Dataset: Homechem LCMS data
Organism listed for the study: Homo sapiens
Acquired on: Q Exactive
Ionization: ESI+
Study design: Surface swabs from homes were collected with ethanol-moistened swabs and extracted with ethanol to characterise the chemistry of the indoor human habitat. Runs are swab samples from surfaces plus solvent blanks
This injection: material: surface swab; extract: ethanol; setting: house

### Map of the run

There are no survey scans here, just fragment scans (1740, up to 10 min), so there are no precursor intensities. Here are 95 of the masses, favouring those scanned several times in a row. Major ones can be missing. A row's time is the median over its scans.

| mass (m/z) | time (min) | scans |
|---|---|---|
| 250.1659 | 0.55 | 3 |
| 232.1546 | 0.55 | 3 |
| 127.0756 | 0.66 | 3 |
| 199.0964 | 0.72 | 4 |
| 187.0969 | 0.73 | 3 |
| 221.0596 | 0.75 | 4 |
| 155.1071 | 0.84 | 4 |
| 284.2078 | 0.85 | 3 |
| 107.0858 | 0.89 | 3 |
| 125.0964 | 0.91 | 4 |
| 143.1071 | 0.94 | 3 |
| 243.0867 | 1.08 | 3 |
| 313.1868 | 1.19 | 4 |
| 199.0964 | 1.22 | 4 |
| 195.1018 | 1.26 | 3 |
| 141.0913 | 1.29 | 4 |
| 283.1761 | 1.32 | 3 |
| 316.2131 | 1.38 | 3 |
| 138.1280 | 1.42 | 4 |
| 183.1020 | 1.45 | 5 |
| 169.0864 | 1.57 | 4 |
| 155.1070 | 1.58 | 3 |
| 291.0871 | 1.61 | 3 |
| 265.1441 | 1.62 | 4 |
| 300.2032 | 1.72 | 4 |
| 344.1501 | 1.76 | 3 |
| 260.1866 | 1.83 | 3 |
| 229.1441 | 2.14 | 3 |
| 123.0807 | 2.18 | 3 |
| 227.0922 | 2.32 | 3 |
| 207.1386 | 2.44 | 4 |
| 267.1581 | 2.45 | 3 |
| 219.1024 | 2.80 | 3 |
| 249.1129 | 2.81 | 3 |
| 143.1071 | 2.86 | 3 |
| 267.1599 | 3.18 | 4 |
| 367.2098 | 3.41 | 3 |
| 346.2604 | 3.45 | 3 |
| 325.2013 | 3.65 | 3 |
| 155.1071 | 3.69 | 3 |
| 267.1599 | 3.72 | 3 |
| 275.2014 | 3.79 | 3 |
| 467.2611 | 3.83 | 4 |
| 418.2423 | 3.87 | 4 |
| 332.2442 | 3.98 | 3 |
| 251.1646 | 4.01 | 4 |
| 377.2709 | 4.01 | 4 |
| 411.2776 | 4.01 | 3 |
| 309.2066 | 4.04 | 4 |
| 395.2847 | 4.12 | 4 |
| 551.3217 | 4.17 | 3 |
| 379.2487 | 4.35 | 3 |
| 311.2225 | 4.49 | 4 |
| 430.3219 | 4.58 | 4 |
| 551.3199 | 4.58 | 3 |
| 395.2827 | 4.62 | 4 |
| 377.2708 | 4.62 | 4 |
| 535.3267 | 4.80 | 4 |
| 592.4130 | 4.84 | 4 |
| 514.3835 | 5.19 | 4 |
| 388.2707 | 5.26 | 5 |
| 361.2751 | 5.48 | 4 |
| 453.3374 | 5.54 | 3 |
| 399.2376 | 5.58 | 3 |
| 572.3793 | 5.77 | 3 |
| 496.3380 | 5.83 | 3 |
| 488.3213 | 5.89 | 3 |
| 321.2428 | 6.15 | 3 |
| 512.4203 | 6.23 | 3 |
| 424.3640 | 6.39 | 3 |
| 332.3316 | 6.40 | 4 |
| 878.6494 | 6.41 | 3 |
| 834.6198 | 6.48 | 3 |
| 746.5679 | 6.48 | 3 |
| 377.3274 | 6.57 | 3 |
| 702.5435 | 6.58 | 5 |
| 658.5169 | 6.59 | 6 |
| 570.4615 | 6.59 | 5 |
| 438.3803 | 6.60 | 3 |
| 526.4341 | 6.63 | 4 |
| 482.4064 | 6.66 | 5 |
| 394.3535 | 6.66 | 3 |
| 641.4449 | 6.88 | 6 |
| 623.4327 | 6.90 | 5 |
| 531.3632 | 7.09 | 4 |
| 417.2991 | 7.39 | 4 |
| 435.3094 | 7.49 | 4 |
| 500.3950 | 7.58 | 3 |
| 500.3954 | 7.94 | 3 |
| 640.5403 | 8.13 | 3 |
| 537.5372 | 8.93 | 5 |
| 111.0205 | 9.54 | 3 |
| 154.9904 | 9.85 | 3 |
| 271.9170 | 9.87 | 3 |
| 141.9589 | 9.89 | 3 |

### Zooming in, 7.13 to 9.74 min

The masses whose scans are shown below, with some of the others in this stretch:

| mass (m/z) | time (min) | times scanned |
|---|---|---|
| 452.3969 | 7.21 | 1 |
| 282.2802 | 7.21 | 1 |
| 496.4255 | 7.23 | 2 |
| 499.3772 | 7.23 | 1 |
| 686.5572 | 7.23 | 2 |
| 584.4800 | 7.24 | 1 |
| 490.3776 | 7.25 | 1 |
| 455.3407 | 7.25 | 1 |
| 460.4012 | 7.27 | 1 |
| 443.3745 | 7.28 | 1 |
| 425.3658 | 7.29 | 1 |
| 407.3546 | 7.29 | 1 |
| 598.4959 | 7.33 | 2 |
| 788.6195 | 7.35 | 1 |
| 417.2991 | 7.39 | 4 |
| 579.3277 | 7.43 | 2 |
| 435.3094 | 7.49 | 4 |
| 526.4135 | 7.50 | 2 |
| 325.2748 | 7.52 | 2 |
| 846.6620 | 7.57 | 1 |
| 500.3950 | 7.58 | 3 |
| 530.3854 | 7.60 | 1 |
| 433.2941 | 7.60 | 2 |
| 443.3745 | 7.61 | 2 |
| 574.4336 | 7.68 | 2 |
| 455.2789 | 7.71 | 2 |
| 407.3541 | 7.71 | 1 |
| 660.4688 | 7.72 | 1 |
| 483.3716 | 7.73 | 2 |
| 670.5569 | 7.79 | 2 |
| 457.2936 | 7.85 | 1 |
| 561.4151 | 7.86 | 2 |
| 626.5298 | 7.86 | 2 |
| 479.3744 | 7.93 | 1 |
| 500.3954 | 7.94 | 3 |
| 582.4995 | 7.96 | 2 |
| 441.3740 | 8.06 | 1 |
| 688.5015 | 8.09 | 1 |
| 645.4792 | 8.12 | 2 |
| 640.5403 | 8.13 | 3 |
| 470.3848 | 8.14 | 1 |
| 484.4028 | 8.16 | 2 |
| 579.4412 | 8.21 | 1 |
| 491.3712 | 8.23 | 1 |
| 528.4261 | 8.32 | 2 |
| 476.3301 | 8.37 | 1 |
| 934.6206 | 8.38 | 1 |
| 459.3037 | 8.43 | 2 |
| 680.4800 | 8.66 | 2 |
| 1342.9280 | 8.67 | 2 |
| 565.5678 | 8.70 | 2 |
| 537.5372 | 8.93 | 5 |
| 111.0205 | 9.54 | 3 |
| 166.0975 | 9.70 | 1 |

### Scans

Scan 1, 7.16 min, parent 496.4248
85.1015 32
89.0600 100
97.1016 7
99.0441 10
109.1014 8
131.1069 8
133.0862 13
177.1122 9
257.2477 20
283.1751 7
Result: Ion C26H58NO7+, likely [M+NH4]+ of C26H54O7; structure open. This scan alone may not settle the call. Confidence 0.74.
Chance of each structure for C26H54O7 [M+NH4]+:
3,6,9,12,15,18-Hexaoxadotriacontan-1-ol, CCCCCCCCCCCCCCOCCOCCOCCOCCOCCOCCO (0.25)
CCCCCCCCCCCCC(C)OCCOCCOCCOCCOCCOCCO (in silico) (0.05)
not listed (0.70)
Peak assignments:
283.1751 C12H27O7+
257.2477 C16H33O2+
131.1069 C7H15O2+
109.1014 C8H13+
99.0441 C5H7O2+
97.1016 C7H13+
85.1015 C6H13+

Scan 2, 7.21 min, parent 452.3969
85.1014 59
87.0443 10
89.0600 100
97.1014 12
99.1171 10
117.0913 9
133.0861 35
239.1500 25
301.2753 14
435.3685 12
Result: [M+NH4]+ of C24H50O6; a weak lead is CCCCCCCCCCCCCCOCCOCCOCCOCCOCCO or something close to it. Confidence 0.66.
Peak assignments:
435.3685 C24H51O6+ (loss of NH3)
239.1500 C10H23O6+
117.0913 C6H13O2+
99.1171 C7H15+
97.1014 C7H13+
87.0443 C4H7O2+
85.1014 C6H13+

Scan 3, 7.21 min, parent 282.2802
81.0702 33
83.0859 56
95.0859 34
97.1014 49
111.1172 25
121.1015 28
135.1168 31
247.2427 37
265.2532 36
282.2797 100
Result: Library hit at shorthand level: FA 18:1 amide | C18H35NO | [M+H]+. The chain is known only by its carbons and double bonds.
Peak assignments:
282.2797 C18H36NO+ (precursor)
265.2532 C18H33O+ (loss of NH3)
247.2427 C18H31+ (loss of H2O + NH3)
135.1168 C10H15+
111.1172 C8H15+
97.1014 C7H13+
95.0859 C7H11+
83.0859 C6H11+
81.0702 C6H9+

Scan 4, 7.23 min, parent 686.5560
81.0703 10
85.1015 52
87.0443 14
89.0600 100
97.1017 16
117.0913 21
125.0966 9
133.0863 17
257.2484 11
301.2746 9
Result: Tentative formulas, best first: C39H76NO8+, score 0.52. The first would be C39H75NO8 as [M+H]+. If C39H76NO8+: fragment formulas: 301.2746 C18H37O3+, 257.2484 C16H33O2+, 117.0913 C6H13O2+, 97.1017 C7H13+, 87.0443 C4H7O2+, 85.1015 C6H13+, 81.0703 C6H9+.

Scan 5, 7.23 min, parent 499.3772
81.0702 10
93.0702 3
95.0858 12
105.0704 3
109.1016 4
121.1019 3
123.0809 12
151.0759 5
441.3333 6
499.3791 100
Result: Ion formula probably C32H51O4+. This scan alone may not settle the call. Confidence 0.73.
Peak assignments:
499.3791 C32H51O4+ (precursor)
151.0759 C9H11O2+
109.1016 C8H13+
105.0704 C8H9+
95.0858 C7H11+
93.0702 C7H9+
81.0702 C6H9+

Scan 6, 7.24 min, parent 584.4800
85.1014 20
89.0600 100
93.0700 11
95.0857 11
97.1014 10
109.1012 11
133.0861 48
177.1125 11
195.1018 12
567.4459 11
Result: Fragments with one fitting formula: 109.1012 C8H13+, 97.1014 C7H13+, 95.0857 C7H11+, 93.0700 C7H9+, 89.0600 C4H9O2+, 85.1014 C6H13+.

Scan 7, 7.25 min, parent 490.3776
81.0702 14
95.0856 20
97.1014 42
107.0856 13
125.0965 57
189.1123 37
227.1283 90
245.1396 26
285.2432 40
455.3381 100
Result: Ion formula probably C26H52NO7+.
Peak assignments:
455.3381 C26H47O6+ (loss of H2O + NH3)
285.2432 C17H33O3+
245.1396 C12H21O5+
227.1283 C12H19O4+
189.1123 C9H17O4+
107.0856 C8H11+
97.1014 C7H13+
95.0856 C7H11+
81.0702 C6H9+

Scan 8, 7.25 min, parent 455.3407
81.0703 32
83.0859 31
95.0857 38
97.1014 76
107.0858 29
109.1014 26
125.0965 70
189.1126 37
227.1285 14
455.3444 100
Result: Fragments with one fitting formula: 109.1014 C8H13+, 107.0858 C8H11+, 97.1014 C7H13+, 95.0857 C7H11+, 83.0859 C6H11+, 81.0703 C6H9+.

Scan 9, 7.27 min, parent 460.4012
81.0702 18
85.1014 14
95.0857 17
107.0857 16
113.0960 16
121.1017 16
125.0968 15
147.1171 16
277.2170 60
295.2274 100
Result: Fragments with one fitting formula: 147.1171 C11H15+, 107.0857 C8H11+, 95.0857 C7H11+, 85.1014 C6H13+, 81.0702 C6H9+. Tentative formulas, best first: C26H54NO5+, score 0.46.

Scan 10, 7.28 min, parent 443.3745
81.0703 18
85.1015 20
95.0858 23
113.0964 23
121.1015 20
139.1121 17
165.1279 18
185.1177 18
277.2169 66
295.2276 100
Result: Fragments with one fitting formula: 165.1279 C11H17O+, 139.1121 C9H15O+, 113.0964 C7H13O+, 95.0858 C7H11+, 85.1015 C6H13+, 81.0703 C6H9+. Tentative formulas, best first: C26H51O5+, score 0.39.

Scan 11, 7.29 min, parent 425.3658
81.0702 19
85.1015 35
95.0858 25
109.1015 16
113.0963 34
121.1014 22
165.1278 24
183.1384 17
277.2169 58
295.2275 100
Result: Fragments with one fitting formula: 165.1278 C11H17O+, 113.0963 C7H13O+, 109.1015 C8H13+, 95.0858 C7H11+, 85.1015 C6H13+, 81.0702 C6H9+.

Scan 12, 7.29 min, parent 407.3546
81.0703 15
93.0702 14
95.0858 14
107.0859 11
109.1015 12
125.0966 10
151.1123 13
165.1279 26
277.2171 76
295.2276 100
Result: Ion formula probably C26H47O3+. Confidence 0.56.
Chance of each structure for C26H46O3 [M+H]+:
2-ethylhexyl 9-(5-pentylfuran-2-yl)nonanoate, CCCCCc1ccc(CCCCCCCCC(=O)OCC(CC)CCCC)o1 (0.10)
2-ethylhexyl 8-(5-hexylfuran-2-yl)octanoate, CCCCCCc1ccc(CCCCCCCC(=O)OCC(CC)CCCC)o1 (0.07)
not listed (0.83)
Peak assignments:
295.2276 C18H31O3+
277.2171 C18H29O2+
165.1279 C11H17O+
151.1123 C10H15O+
109.1015 C8H13+
107.0859 C8H11+
95.0858 C7H11+
93.0702 C7H9+
81.0703 C6H9+

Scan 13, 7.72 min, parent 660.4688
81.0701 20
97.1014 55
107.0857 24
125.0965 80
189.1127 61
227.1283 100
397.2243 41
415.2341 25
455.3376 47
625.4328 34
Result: Ion C35H66NO10+, likely [M+NH4]+ of C35H62O10; structure open. Confidence 0.96.
Peak assignments:
625.4328 C35H61O9+ (loss of H2O + NH3)
455.3376 C26H47O6+
415.2341 C21H35O8+
227.1283 C12H19O4+
189.1127 C9H17O4+
107.0857 C8H11+
97.1014 C7H13+
81.0701 C6H9+

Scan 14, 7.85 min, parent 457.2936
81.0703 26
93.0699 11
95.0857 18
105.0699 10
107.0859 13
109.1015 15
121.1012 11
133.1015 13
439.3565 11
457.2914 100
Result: Formula C26H42O5 ([M+Na]+), rings plus double bonds: 6. No structure assigned.
Peak assignments:
457.2914 C26H42NaO5+ (precursor)
133.1015 C10H13+
109.1015 C8H13+
107.0859 C8H11+
105.0699 C8H9+
95.0857 C7H11+
93.0699 C7H9+
81.0703 C6H9+

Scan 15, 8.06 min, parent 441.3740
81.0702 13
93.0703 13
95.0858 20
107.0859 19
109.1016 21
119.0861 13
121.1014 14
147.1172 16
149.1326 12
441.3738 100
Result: Ion formula C30H49O2+; adduct and structure open. Confidence 1.00.
Peak assignments:
441.3738 C30H49O2+ (precursor)
149.1326 C11H17+
147.1172 C11H15+
119.0861 C9H11+
109.1016 C8H13+
107.0859 C8H11+
95.0858 C7H11+
93.0703 C7H9+
81.0702 C6H9+

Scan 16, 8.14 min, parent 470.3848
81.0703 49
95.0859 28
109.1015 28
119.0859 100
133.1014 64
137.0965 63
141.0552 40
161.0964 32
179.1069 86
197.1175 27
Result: Ion formula probably C27H52NO5+. Confidence 0.77.
Peak assignments:
197.1175 C11H17O3+
179.1069 C11H15O2+
161.0964 C11H13O+
141.0552 C7H9O3+
137.0965 C9H13O+
133.1014 C10H13+
119.0859 C9H11+
109.1015 C8H13+
95.0859 C7H11+
81.0703 C6H9+

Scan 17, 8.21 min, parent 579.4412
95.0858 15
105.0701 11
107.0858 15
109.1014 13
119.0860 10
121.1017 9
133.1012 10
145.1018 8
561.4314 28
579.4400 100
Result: Ion formula C38H59O4+; adduct and structure open. Confidence 0.98.
Peak assignments:
579.4400 C38H59O4+ (precursor)
561.4314 C38H57O3+ (loss of H2O)
145.1018 C11H13+
133.1012 C10H13+
119.0860 C9H11+
109.1014 C8H13+
107.0858 C8H11+
105.0701 C8H9+
95.0858 C7H11+

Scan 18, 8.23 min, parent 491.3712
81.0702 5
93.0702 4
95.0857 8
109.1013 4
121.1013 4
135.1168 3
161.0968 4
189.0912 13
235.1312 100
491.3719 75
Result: Ion C28H52NaO5+, likely [M+Na]+ of C28H52O5; structure open. Confidence 0.94.
Peak assignments:
491.3719 C28H52NaO5+ (precursor)
235.1312 C12H20NaO3+
189.0912 C12H13O2+
95.0857 C7H11+
81.0702 C6H9+

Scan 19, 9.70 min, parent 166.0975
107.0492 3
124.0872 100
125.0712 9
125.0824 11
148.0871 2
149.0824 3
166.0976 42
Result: Ion C8H12N3O+, likely [M+H]+ of C8H11N3O; structure open. Confidence 0.88.
Chance of each structure for C8H11N3O [M+H]+:
N-(2,5-dimethylpyrimidin-4-yl)acetamide, CC(=O)Nc1nc(C)ncc1C (in silico) (0.09)
CC(=O)Nc1cnc(C)nc1C (in silico) (0.04)
CC(=O)Nc1nc(C)cnc1C (in silico) (0.04)
not listed (0.83)
Peak assignments:
166.0976 C8H12N3O+ (precursor)
125.0712 C6H9N2O+ (loss of C2H3N)
124.0872 C6H10N3+ (loss of C2H2O)

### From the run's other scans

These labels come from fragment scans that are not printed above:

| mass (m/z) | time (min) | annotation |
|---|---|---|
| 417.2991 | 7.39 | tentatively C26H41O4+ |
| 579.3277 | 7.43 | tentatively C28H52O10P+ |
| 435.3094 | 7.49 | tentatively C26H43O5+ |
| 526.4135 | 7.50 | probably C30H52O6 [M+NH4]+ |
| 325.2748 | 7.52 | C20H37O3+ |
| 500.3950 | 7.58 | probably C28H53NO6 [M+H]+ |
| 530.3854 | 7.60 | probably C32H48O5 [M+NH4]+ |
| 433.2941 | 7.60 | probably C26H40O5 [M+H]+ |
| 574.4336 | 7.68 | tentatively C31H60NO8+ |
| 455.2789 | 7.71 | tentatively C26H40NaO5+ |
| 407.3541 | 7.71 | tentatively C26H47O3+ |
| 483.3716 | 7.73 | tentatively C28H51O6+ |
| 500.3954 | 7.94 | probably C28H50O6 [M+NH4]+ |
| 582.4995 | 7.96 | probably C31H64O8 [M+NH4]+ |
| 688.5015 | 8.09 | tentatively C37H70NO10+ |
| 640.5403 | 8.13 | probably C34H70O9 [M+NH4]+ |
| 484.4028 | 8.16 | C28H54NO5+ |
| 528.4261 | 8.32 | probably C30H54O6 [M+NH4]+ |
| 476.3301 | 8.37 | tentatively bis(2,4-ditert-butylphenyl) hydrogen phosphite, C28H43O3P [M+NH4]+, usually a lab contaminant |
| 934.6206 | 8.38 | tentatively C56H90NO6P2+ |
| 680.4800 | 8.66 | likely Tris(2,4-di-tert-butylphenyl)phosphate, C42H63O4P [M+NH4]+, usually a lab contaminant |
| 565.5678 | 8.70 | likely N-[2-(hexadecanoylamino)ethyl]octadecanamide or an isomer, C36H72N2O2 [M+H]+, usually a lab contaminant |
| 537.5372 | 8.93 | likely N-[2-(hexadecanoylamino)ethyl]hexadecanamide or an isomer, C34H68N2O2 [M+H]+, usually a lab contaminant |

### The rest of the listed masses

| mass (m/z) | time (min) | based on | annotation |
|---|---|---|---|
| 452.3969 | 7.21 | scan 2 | tentatively CCCCCCCCCCCCCCOCCOCCOCCOCCOCCO or an isomer, C24H50O6 [M+NH4]+, usually a lab contaminant |
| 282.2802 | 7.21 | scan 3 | putatively FA 18:1 amide, C18H35NO [M+H]+, usually a lab contaminant |
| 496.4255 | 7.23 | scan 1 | probably C26H54O7 [M+NH4]+ |
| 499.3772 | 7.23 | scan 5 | tentatively C32H51O4+ |
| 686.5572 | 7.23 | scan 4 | unlabelled |
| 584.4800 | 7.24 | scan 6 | unlabelled |
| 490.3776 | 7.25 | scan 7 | tentatively C26H52NO7+ |
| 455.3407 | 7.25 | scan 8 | unlabelled |
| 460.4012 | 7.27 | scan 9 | unlabelled |
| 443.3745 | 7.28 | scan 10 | unlabelled |
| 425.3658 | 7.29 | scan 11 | unlabelled |
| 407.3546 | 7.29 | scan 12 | tentatively C26H47O3+ |
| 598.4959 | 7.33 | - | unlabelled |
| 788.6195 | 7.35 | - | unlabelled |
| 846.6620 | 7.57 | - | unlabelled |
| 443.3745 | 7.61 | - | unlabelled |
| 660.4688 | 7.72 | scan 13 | probably C35H62O10 [M+NH4]+ |
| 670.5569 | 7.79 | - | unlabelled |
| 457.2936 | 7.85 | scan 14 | probably C26H42O5 [M+Na]+ |
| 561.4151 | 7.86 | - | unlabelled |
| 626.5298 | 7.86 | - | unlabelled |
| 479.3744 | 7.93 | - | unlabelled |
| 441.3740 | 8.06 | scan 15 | C30H49O2+ |
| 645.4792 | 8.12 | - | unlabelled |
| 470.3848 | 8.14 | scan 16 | tentatively C27H52NO5+ |
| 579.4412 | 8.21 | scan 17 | C38H59O4+ |
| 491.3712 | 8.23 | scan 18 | probably C28H52O5 [M+Na]+ |
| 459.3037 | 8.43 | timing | probably [M+H]+ of the molecule that gives 476.3301 (C28H43O3P), usually a lab contaminant |
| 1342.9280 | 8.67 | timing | probably [2M+NH4]+ of the molecule that gives 680.4800 (likely Tris(2,4-di-tert-butylphenyl)phosphate), usually a lab contaminant |
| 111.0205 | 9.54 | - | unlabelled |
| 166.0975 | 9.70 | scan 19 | probably C8H11N3O [M+H]+ |

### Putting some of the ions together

- At 8.37 min, 2 masses probably come from one molecule, tentatively bis(2,4-ditert-butylphenyl) hydrogen phosphite (C28H43O3P), usually a lab contaminant: 476.3301 [M+NH4]+ and 459.3037 [M+H]+.
- At 8.66 min, 2 masses probably come from one molecule, likely Tris(2,4-di-tert-butylphenyl)phosphate (C42H63O4P), usually a lab contaminant: 680.4800 [M+NH4]+ and 1342.9280 [2M+NH4]+.